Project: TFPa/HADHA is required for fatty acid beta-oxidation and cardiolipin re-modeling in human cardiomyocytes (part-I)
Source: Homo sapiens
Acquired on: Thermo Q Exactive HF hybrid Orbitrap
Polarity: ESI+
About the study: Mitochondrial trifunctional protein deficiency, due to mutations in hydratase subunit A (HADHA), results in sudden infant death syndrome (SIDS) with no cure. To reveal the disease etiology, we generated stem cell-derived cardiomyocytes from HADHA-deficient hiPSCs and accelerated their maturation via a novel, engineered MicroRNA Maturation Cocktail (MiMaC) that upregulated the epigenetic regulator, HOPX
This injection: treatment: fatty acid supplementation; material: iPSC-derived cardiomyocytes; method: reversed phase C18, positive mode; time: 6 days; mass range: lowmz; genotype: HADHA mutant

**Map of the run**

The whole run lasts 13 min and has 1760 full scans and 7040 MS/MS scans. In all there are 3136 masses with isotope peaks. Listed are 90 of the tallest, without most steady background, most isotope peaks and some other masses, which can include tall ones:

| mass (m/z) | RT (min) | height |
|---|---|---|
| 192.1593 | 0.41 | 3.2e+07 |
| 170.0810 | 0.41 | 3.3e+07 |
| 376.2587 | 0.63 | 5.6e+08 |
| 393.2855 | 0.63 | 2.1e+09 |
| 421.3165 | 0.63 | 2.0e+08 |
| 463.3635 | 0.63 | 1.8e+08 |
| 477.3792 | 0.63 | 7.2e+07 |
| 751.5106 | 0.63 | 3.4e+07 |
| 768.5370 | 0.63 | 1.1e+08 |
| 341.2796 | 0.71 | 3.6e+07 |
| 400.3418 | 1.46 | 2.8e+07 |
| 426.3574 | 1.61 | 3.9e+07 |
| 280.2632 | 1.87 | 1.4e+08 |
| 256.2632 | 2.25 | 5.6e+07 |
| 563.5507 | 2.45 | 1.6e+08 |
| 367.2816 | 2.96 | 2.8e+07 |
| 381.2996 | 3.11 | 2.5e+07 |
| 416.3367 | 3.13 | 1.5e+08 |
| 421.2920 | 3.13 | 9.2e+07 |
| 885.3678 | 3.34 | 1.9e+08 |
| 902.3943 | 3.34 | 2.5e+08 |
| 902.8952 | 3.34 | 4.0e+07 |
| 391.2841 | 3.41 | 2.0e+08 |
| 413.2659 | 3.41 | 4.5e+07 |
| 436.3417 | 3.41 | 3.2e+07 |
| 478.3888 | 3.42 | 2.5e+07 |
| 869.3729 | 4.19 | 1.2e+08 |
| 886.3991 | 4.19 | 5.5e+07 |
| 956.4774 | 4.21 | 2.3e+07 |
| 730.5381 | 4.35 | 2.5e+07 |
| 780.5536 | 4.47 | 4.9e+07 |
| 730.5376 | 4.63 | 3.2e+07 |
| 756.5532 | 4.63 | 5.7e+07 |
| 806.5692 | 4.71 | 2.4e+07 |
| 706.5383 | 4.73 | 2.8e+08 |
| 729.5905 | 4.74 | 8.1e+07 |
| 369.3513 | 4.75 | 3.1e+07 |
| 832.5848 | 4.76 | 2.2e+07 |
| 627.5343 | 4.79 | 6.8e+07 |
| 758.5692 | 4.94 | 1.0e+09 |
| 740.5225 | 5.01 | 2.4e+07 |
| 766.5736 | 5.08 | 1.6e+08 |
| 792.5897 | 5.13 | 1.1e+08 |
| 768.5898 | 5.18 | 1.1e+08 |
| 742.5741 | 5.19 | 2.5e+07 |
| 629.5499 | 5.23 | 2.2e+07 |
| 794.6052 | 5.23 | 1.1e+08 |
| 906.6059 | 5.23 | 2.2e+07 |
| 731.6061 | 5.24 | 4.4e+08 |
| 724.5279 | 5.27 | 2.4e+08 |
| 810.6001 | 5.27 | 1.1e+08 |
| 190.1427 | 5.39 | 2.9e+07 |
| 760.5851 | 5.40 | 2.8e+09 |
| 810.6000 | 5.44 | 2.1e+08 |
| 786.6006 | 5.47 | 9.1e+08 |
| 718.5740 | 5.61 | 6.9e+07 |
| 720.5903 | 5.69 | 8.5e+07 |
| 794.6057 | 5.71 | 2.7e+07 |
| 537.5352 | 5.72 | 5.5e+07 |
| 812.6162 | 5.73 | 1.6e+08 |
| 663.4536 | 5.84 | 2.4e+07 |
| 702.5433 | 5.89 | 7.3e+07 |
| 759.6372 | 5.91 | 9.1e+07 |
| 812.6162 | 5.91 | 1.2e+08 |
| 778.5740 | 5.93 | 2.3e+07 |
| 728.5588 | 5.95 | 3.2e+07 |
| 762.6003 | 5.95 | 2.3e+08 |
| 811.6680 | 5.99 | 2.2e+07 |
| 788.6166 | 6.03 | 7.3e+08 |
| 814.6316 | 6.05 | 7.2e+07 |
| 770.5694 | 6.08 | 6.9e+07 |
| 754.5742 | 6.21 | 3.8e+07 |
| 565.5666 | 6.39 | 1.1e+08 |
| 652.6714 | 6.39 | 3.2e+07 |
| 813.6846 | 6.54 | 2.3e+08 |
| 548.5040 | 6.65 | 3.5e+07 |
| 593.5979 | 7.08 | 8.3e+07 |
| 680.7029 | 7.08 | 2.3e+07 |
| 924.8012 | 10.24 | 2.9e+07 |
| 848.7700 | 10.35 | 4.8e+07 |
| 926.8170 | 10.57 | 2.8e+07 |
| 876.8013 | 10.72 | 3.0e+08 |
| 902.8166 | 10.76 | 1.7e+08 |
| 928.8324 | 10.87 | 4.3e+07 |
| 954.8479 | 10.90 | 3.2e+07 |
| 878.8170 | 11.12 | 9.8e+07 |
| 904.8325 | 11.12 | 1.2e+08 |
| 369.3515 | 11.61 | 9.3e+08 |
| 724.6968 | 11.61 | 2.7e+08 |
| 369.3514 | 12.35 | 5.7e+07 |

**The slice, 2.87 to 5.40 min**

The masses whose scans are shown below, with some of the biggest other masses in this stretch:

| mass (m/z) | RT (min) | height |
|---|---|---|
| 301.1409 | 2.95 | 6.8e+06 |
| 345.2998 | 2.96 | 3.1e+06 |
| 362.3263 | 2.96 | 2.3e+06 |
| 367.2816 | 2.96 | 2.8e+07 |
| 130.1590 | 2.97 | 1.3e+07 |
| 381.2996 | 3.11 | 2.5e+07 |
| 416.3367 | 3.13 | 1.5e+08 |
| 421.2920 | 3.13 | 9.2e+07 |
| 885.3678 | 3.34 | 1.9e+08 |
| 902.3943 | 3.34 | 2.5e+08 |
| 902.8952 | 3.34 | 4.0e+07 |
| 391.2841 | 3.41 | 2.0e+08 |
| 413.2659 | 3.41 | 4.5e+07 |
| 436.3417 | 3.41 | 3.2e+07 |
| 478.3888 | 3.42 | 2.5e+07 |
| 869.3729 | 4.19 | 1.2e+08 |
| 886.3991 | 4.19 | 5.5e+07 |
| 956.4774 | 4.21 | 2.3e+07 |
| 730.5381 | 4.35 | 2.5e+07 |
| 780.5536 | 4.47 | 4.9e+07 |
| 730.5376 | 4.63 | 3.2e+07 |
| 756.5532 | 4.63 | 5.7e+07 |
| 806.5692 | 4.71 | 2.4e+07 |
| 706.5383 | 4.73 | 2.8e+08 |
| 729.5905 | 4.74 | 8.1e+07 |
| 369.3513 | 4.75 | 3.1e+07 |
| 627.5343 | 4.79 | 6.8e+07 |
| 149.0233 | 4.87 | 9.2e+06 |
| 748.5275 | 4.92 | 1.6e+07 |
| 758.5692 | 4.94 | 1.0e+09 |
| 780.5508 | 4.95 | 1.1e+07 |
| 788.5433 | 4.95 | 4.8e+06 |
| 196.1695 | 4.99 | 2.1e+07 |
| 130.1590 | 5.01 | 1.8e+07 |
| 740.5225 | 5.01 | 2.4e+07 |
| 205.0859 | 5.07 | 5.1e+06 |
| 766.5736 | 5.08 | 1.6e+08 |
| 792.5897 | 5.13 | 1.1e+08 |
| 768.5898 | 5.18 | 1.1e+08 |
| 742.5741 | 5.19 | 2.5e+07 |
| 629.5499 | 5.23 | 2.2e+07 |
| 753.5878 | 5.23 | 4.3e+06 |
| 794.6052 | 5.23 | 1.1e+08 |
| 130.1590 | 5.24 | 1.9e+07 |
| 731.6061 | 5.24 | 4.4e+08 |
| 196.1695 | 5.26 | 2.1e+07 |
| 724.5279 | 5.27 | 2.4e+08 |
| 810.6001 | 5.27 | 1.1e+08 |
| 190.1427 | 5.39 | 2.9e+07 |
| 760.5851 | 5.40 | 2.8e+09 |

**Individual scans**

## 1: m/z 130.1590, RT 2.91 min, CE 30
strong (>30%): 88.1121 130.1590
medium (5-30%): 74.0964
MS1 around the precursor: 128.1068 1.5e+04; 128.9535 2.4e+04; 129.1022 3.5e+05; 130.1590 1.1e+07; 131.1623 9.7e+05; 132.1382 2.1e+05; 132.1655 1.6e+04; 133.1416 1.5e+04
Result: Composition C8H20N+; not identified further. (p = 1.00).
Peak formulas, by exact mass:
- 74.0964: C4H12N+ loss of C4H8
- 88.1121: C5H14N+ loss of C3H6
- 130.1590: C8H20N+ precursor

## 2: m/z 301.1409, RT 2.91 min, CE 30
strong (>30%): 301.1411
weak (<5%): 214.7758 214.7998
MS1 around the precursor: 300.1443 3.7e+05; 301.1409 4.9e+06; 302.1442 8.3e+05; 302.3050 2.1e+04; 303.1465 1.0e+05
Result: Composition C16H22NaO4+; not identified further. This ion alone may not settle the call.

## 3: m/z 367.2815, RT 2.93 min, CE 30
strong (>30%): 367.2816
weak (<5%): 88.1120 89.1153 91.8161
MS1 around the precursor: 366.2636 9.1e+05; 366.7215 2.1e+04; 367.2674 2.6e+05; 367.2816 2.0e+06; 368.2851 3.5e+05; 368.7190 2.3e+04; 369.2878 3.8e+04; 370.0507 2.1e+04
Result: Composition C20H40NaO4+; not identified further. This ion alone may not settle the call.

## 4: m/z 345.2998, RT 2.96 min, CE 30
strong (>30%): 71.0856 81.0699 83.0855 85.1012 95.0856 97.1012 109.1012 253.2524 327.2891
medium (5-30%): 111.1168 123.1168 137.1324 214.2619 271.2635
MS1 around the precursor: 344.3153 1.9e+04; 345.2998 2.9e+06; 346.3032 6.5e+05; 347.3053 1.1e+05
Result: Elutes with scan 3, and together they fit one molecule, C20H40O4, as [M+Na]+ there and [M+H]+ here. Probably MG 17:0, C20H40O4, as [M+H]+. (p = 0.76).
Peak formulas, by exact mass:
- 71.0856: C5H11+
- 81.0699: C6H9+
- 83.0855: C6H11+
- 85.1012: C6H13+
- 95.0856: C7H11+
- 97.1012: C7H13+
- 109.1012: C8H13+
- 111.1168: C8H15+
- 123.1168: C9H15+
- 137.1324: C10H17+
- 253.2524: C17H33O+ loss of C3H8O3
- 271.2635: C17H35O2+ loss of C3H6O2
- 327.2891: C20H39O3+ loss of H2O

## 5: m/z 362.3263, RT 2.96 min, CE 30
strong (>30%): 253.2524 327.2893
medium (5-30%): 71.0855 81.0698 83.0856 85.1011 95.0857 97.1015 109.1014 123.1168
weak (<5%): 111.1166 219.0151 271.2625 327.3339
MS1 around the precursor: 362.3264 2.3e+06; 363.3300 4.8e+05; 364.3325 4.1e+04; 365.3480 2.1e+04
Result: Comes out with scan 4, and the two masses fit one molecule, C20H40O4, as [M+H]+ there and [M+NH4]+ here. Probably MG 17:0, C20H40O4, as [M+NH4]+. (p = 0.79).
Peak formulas, by exact mass:
- 71.0855: C5H11+
- 81.0698: C6H9+
- 83.0856: C6H11+
- 85.1011: C6H13+
- 95.0857: C7H11+
- 97.1015: C7H13+
- 109.1014: C8H13+
- 111.1166: C8H15+
- 123.1168: C9H15+
- 253.2524: C17H33O+
- 327.2893: C20H39O3+ loss of H2O + NH3

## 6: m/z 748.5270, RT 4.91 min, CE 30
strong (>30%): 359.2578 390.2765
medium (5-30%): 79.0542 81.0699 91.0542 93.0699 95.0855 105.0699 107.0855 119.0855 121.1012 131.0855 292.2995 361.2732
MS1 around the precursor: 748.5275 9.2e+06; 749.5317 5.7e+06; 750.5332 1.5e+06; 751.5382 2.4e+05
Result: Lipid PE O-38:7 (C43H74NO7P, [M+H]+); chains and positions are not fixed. (p = 0.94).
Peak formulas, by exact mass:
- 79.0542: C6H7+
- 81.0699: C6H9+
- 91.0542: C7H7+
- 93.0699: C7H9+
- 95.0855: C7H11+
- 105.0699: C8H9+
- 107.0855: C8H11+
- 119.0855: C9H11+
- 121.1012: C9H13+
- 131.0855: C10H11+
- 292.2995: C20H38N+
- 359.2578: C23H35O3+
- 361.2732: C23H37O3+
- 390.2765: C20H41NO4P+

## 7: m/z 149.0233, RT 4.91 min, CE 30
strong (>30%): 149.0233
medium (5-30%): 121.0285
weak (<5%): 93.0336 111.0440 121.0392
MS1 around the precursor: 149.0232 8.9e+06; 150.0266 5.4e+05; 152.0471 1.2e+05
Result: Composition C8H5O3+; not identified further. (p = 1.00).
Peak formulas, by exact mass:
- 93.0336: C6H5O+ loss of C2O2
- 121.0285: C7H5O2+ loss of CO
- 149.0233: C8H5O3+ precursor

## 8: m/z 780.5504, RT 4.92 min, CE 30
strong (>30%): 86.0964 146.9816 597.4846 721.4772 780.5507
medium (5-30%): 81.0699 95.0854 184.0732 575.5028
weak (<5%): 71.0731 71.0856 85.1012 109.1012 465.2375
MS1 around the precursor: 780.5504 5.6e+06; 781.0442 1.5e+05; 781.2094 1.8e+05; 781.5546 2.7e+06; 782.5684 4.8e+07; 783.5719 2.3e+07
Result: Likely formula C42H80NO8P ([M+Na]+, ion C42H80NNaO8P+). (p = 0.99). Class: Glycerophospholipids.
Peak formulas, by exact mass:
- 81.0699: C6H9+
- 86.0964: C5H12N+
- 95.0854: C7H11+
- 109.1012: C8H13+
- 146.9816: C2H5NaO4P+
- 575.5028: C37H67O4+
- 721.4772: C39H71NaO8P+ loss of C3H9N
- 780.5507: C42H80NNaO8P+ precursor

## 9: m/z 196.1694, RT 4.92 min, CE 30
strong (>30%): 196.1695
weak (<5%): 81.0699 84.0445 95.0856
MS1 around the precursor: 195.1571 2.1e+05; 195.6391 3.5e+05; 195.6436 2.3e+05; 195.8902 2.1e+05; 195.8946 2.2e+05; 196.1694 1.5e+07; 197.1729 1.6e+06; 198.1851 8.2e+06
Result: Composition C12H22NO+; not identified further. (p = 1.00).
Peak formulas, by exact mass:
- 81.0699: C6H9+ loss of C6H13NO
- 84.0445: C4H6NO+ loss of C8H16
- 95.0856: C7H11+ loss of C5H11NO
- 196.1695: C12H22NO+ precursor

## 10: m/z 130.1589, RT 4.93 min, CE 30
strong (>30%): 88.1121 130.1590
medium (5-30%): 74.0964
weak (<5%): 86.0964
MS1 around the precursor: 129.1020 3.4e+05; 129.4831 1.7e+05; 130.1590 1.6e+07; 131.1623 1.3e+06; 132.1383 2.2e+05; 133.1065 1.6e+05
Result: Composition C8H20N+; not identified further. (p = 1.00). Class: Organonitrogen compounds.
Peak formulas, by exact mass:
- 74.0964: C4H12N+ loss of C4H8
- 88.1121: C5H14N+ loss of C3H6
- 130.1590: C8H20N+ precursor

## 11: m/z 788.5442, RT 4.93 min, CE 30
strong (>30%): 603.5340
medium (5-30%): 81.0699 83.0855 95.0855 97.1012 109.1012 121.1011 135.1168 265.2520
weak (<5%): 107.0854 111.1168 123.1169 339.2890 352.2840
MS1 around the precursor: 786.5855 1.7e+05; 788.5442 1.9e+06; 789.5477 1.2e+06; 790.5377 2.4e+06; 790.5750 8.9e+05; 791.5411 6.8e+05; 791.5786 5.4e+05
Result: Composition C42H79NO10P+; not identified further. (p = 1.00). Class: Glycerophospholipids.
Peak formulas, by exact mass:
- 81.0699: C6H9+
- 83.0855: C6H11+
- 95.0855: C7H11+
- 97.1012: C7H13+
- 109.1012: C8H13+
- 121.1011: C9H13+
- 135.1168: C10H15+
- 265.2520: C18H33O+
- 339.2890: C21H39O3+
- 352.2840: C21H38NO3+
- 603.5340: C39H71O4+ loss of C3H8NO6P

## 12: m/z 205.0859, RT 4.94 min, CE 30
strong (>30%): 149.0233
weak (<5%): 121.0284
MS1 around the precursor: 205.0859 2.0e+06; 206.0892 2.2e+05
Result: Composition C12H13O3+; not identified further. (p = 0.99).
Peak formulas, by exact mass:
- 149.0233: C8H5O3+ loss of C4H8

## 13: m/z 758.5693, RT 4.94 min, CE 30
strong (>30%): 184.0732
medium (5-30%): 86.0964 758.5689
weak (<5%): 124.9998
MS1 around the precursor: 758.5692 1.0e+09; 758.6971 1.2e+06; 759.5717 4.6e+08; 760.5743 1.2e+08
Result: Comes out with scan 8, and the two masses fit one molecule, C42H80NO8P, as [M+Na]+ there and [M+H]+ here. Lipid PC 34:2 (C42H80NO8P, [M+H]+); chains and positions are not fixed. (p = 0.99).
Peak formulas, by exact mass:
- 86.0964: C5H12N+
- 124.9998: C2H6O4P+
- 184.0732: C5H15NO4P+
- 758.5689: C42H81NO8P+ precursor

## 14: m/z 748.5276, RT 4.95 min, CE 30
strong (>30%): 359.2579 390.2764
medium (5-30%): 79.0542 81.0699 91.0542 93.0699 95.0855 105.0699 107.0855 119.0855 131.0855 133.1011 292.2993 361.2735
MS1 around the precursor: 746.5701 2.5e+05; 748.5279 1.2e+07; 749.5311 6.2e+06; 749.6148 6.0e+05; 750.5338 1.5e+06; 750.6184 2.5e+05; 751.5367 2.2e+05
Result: Lipid PE O-38:7 (C43H74NO7P, [M+H]+); chains and positions are not fixed. (p = 0.94).
Peak formulas, by exact mass:
- 79.0542: C6H7+
- 81.0699: C6H9+
- 91.0542: C7H7+
- 93.0699: C7H9+
- 95.0855: C7H11+
- 105.0699: C8H9+
- 107.0855: C8H11+
- 119.0855: C9H11+
- 131.0855: C10H11+
- 133.1011: C10H13+
- 292.2993: C20H38N+
- 359.2579: C23H35O3+
- 361.2735: C23H37O3+
- 390.2764: C20H41NO4P+

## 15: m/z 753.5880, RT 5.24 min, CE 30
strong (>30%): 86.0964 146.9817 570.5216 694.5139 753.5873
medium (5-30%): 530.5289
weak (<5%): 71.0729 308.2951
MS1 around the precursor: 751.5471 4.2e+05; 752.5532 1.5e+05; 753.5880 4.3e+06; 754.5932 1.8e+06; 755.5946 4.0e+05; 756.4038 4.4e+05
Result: Lipid SM 36:1;O2 (C41H83N2O6P, [M+Na]+); chains and positions are not fixed. (p = 0.98).
Peak formulas, by exact mass:
- 86.0964: C5H12N+
- 146.9817: C2H5NaO4P+
- 530.5289: C36H68NO+
- 570.5216: C36H69NNaO2+ loss of C5H14NO4P
- 694.5139: C38H74NNaO6P+ loss of C3H9N
- 753.5873: C41H83N2NaO6P+ precursor

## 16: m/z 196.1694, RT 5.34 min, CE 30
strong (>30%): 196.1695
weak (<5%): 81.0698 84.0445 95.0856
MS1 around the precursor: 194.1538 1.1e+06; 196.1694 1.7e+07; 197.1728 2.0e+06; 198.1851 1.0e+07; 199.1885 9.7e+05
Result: Composition C12H22NO+; not identified further. (p = 1.00).
Peak formulas, by exact mass:
- 81.0698: C6H9+ loss of C6H13NO
- 84.0445: C4H6NO+ loss of C8H16
- 95.0856: C7H11+ loss of C5H11NO
- 196.1695: C12H22NO+ precursor

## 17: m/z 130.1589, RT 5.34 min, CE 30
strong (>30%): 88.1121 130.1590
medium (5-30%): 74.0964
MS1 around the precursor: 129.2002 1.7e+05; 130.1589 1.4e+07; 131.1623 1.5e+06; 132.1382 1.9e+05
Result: Composition C8H20N+; not identified further. (p = 1.00). Class: Organonitrogen compounds.
Peak formulas, by exact mass:
- 74.0964: C4H12N+ loss of C4H8
- 88.1121: C5H14N+ loss of C3H6
- 130.1590: C8H20N+ precursor

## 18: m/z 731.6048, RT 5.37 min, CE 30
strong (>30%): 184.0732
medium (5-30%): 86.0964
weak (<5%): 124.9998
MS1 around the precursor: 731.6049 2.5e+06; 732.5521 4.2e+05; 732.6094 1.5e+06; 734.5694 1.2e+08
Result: Elutes with scan 15, and the two masses fit one molecule, C41H83N2O6P, as [M+Na]+ there and [M+H]+ here. The ion is then C41H84N2O6P+.
Peak formulas, by exact mass:
- 86.0964: C5H12N+
- 124.9998: C2H6O4P+
- 184.0732: C5H15NO4P+

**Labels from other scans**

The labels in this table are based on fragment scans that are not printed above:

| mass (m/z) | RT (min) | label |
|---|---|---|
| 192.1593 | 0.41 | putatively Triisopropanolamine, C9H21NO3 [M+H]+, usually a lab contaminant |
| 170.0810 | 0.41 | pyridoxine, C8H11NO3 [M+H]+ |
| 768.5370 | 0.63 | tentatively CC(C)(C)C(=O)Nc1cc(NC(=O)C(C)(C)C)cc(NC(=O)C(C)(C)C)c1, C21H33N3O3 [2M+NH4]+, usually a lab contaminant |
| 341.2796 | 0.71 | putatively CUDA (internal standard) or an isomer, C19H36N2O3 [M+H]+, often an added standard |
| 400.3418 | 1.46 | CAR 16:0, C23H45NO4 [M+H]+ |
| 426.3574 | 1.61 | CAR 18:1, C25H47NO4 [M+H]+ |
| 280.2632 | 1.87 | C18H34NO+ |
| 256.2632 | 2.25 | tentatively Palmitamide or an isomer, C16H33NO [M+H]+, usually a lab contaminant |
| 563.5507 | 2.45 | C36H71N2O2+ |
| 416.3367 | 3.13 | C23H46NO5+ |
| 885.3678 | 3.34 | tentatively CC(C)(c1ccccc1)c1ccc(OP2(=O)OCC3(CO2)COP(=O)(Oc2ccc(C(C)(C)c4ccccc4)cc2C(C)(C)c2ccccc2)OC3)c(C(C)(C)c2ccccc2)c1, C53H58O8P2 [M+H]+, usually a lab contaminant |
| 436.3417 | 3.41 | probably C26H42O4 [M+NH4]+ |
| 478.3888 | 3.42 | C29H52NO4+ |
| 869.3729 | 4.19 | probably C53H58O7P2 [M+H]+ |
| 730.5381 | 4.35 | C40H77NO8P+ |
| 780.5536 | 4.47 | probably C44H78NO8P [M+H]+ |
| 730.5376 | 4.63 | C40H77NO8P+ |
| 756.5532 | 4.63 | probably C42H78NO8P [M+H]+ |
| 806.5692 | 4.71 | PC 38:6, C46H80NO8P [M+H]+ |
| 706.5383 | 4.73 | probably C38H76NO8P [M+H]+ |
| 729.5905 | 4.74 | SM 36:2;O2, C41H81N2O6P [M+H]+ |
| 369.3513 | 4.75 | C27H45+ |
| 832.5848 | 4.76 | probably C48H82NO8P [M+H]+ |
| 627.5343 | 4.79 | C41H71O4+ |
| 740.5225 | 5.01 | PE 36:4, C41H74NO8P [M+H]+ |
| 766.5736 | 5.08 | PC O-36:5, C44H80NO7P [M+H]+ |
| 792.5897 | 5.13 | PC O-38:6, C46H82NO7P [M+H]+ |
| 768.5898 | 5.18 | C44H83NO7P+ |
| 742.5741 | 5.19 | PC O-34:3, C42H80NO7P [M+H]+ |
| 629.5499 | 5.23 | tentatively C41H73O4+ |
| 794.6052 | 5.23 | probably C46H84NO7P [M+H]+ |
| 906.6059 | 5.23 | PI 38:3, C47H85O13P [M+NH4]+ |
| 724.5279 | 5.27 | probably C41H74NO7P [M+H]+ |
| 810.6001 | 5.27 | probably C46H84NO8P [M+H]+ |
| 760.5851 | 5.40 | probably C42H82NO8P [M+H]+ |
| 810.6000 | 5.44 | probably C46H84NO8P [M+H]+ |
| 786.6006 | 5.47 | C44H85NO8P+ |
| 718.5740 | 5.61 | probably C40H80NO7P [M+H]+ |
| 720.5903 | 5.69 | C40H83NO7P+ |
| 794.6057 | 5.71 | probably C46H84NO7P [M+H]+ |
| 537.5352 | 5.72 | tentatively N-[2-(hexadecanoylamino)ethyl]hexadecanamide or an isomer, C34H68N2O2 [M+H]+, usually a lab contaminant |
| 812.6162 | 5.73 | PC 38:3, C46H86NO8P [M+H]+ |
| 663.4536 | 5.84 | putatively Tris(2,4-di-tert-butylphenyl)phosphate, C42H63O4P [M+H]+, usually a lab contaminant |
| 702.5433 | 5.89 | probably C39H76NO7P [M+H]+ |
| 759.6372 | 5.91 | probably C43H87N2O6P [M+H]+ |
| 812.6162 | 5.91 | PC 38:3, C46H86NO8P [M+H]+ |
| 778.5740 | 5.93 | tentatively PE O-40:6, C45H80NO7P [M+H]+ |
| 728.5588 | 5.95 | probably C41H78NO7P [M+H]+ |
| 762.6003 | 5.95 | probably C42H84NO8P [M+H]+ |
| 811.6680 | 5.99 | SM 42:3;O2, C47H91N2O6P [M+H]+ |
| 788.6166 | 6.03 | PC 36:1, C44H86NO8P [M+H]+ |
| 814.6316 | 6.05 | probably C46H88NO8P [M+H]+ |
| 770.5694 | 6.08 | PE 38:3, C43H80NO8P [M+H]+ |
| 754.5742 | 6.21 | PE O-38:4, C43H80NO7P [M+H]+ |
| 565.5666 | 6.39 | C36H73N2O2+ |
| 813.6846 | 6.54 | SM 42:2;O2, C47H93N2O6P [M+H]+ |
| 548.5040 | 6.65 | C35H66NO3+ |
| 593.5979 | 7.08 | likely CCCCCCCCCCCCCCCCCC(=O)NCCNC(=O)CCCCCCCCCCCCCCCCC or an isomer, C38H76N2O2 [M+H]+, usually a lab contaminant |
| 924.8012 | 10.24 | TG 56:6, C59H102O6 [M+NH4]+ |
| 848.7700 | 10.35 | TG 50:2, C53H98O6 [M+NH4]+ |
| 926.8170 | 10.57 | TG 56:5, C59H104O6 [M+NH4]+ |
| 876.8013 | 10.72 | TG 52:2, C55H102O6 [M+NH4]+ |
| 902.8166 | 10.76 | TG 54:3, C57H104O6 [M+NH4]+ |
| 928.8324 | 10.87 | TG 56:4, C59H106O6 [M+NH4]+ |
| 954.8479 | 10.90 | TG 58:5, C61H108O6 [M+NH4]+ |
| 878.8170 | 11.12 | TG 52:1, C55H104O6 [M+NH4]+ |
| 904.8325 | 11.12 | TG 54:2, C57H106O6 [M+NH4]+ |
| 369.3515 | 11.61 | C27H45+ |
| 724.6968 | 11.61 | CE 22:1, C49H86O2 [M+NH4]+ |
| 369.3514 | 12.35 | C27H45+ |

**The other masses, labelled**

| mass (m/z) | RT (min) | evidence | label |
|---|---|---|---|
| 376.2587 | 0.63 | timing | probably [M+H]+ of the molecule that gives 768.5370 (C21H33N3O3), usually a lab contaminant |
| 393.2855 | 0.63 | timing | probably [M+NH4]+ of the molecule that gives 768.5370 (C21H33N3O3), usually a lab contaminant |
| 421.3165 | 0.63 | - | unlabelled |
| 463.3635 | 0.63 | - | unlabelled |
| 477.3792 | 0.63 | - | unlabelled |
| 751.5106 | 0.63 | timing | probably [2M+H]+ of the molecule that gives 768.5370 (C21H33N3O3), usually a lab contaminant |
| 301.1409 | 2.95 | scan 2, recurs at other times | probably C16H22NaO4+ (perhaps background, or a peak's tail) |
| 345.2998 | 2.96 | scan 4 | likely MG 17:0, C20H40O4 [M+H]+ |
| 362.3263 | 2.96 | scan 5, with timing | probably [M+NH4]+ of the molecule that gives 345.2998 (likely MG 17:0) |
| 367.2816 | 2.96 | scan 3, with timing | probably [M+Na]+ of the molecule that gives 345.2998 (likely MG 17:0) |
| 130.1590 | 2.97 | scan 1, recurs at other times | C8H20N+ (perhaps background, or a peak's tail) |
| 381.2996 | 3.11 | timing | probably [M+H-H2O]+ of the molecule that gives 416.3367 (C23H42O5) |
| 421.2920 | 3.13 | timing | probably [M+Na]+ of the molecule that gives 416.3367 (C23H42O5) |
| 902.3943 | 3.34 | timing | probably [M+NH4]+ of the molecule that gives 885.3678 (C53H58O8P2), usually a lab contaminant |
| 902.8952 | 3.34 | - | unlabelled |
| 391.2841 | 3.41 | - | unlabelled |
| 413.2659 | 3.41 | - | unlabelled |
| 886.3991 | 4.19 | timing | probably [M+NH4]+ of the molecule that gives 869.3729 (C53H58O7P2) |
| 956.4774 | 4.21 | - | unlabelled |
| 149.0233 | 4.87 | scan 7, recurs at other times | C8H5O3+ (perhaps background, or a peak's tail) |
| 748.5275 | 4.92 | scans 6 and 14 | PE O-38:7, C43H74NO7P [M+H]+ |
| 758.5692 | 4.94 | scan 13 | PC 34:2, C42H80NO8P [M+H]+ |
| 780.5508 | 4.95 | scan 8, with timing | probably [M+Na]+ of the molecule that gives 758.5692 (PC 34:2) |
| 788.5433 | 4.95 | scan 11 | C42H79NO10P+ |
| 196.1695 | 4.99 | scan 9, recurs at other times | C12H22NO+ (perhaps background, or a peak's tail) |
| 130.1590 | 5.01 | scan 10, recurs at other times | C8H20N+ (perhaps background, or a peak's tail) |
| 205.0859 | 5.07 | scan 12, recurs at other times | C12H13O3+ (perhaps background, or a peak's tail) |
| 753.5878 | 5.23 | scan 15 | SM 36:1;O2, C41H83N2O6P [M+Na]+ |
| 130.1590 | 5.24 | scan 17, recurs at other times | C8H20N+ (perhaps background, or a peak's tail) |
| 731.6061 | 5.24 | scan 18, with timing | probably [M+H]+ of the molecule that gives 753.5878 (SM 36:1;O2) |
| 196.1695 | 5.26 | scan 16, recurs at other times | C12H22NO+ (perhaps background, or a peak's tail) |
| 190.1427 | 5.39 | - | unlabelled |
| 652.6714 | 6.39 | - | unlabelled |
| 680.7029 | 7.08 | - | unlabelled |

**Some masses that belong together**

- At 0.63 min, 4 masses probably come from one molecule, tentatively CC(C)(C)C(=O)Nc1cc(NC(=O)C(C)(C)C)cc(NC(=O)C(C)(C)C)c1 (C21H33N3O3), usually a lab contaminant: 768.5370 [2M+NH4]+, 376.2587 [M+H]+, 393.2855 [M+NH4]+ and 751.5106 [2M+H]+.
- At 2.96 min, 3 masses probably come from one molecule, likely MG 17:0 (C20H40O4): 345.2998 [M+H]+, 367.2816 [M+Na]+ and 362.3263 [M+NH4]+.
- At 3.13 min, 3 masses probably come from one molecule, C23H42O5: 416.3367 [M+NH4]+, 421.2920 [M+Na]+ and 381.2996 [M+H-H2O]+.
- At 3.34 min, 2 masses probably come from one molecule, tentatively CC(C)(c1ccccc1)c1ccc(OP2(=O)OCC3(CO2)COP(=O)(Oc2ccc(C(C)(C)c4ccccc4)cc2C(C)(C)c2ccccc2)OC3)c(C(C)(C)c2ccccc2)c1 (C53H58O8P2), usually a lab contaminant: 885.3678 [M+H]+ and 902.3943 [M+NH4]+.
- At 4.19 min, 2 masses probably come from one molecule, C53H58O7P2: 869.3729 [M+H]+ and 886.3991 [M+NH4]+.
- At 4.94 min, 2 masses probably come from one molecule, PC 34:2 (C42H80NO8P): 758.5692 [M+H]+ and 780.5508 [M+Na]+.
- At 5.23 min, 2 masses probably come from one molecule, SM 36:1;O2 (C41H83N2O6P): 753.5878 [M+Na]+ and 731.6061 [M+H]+.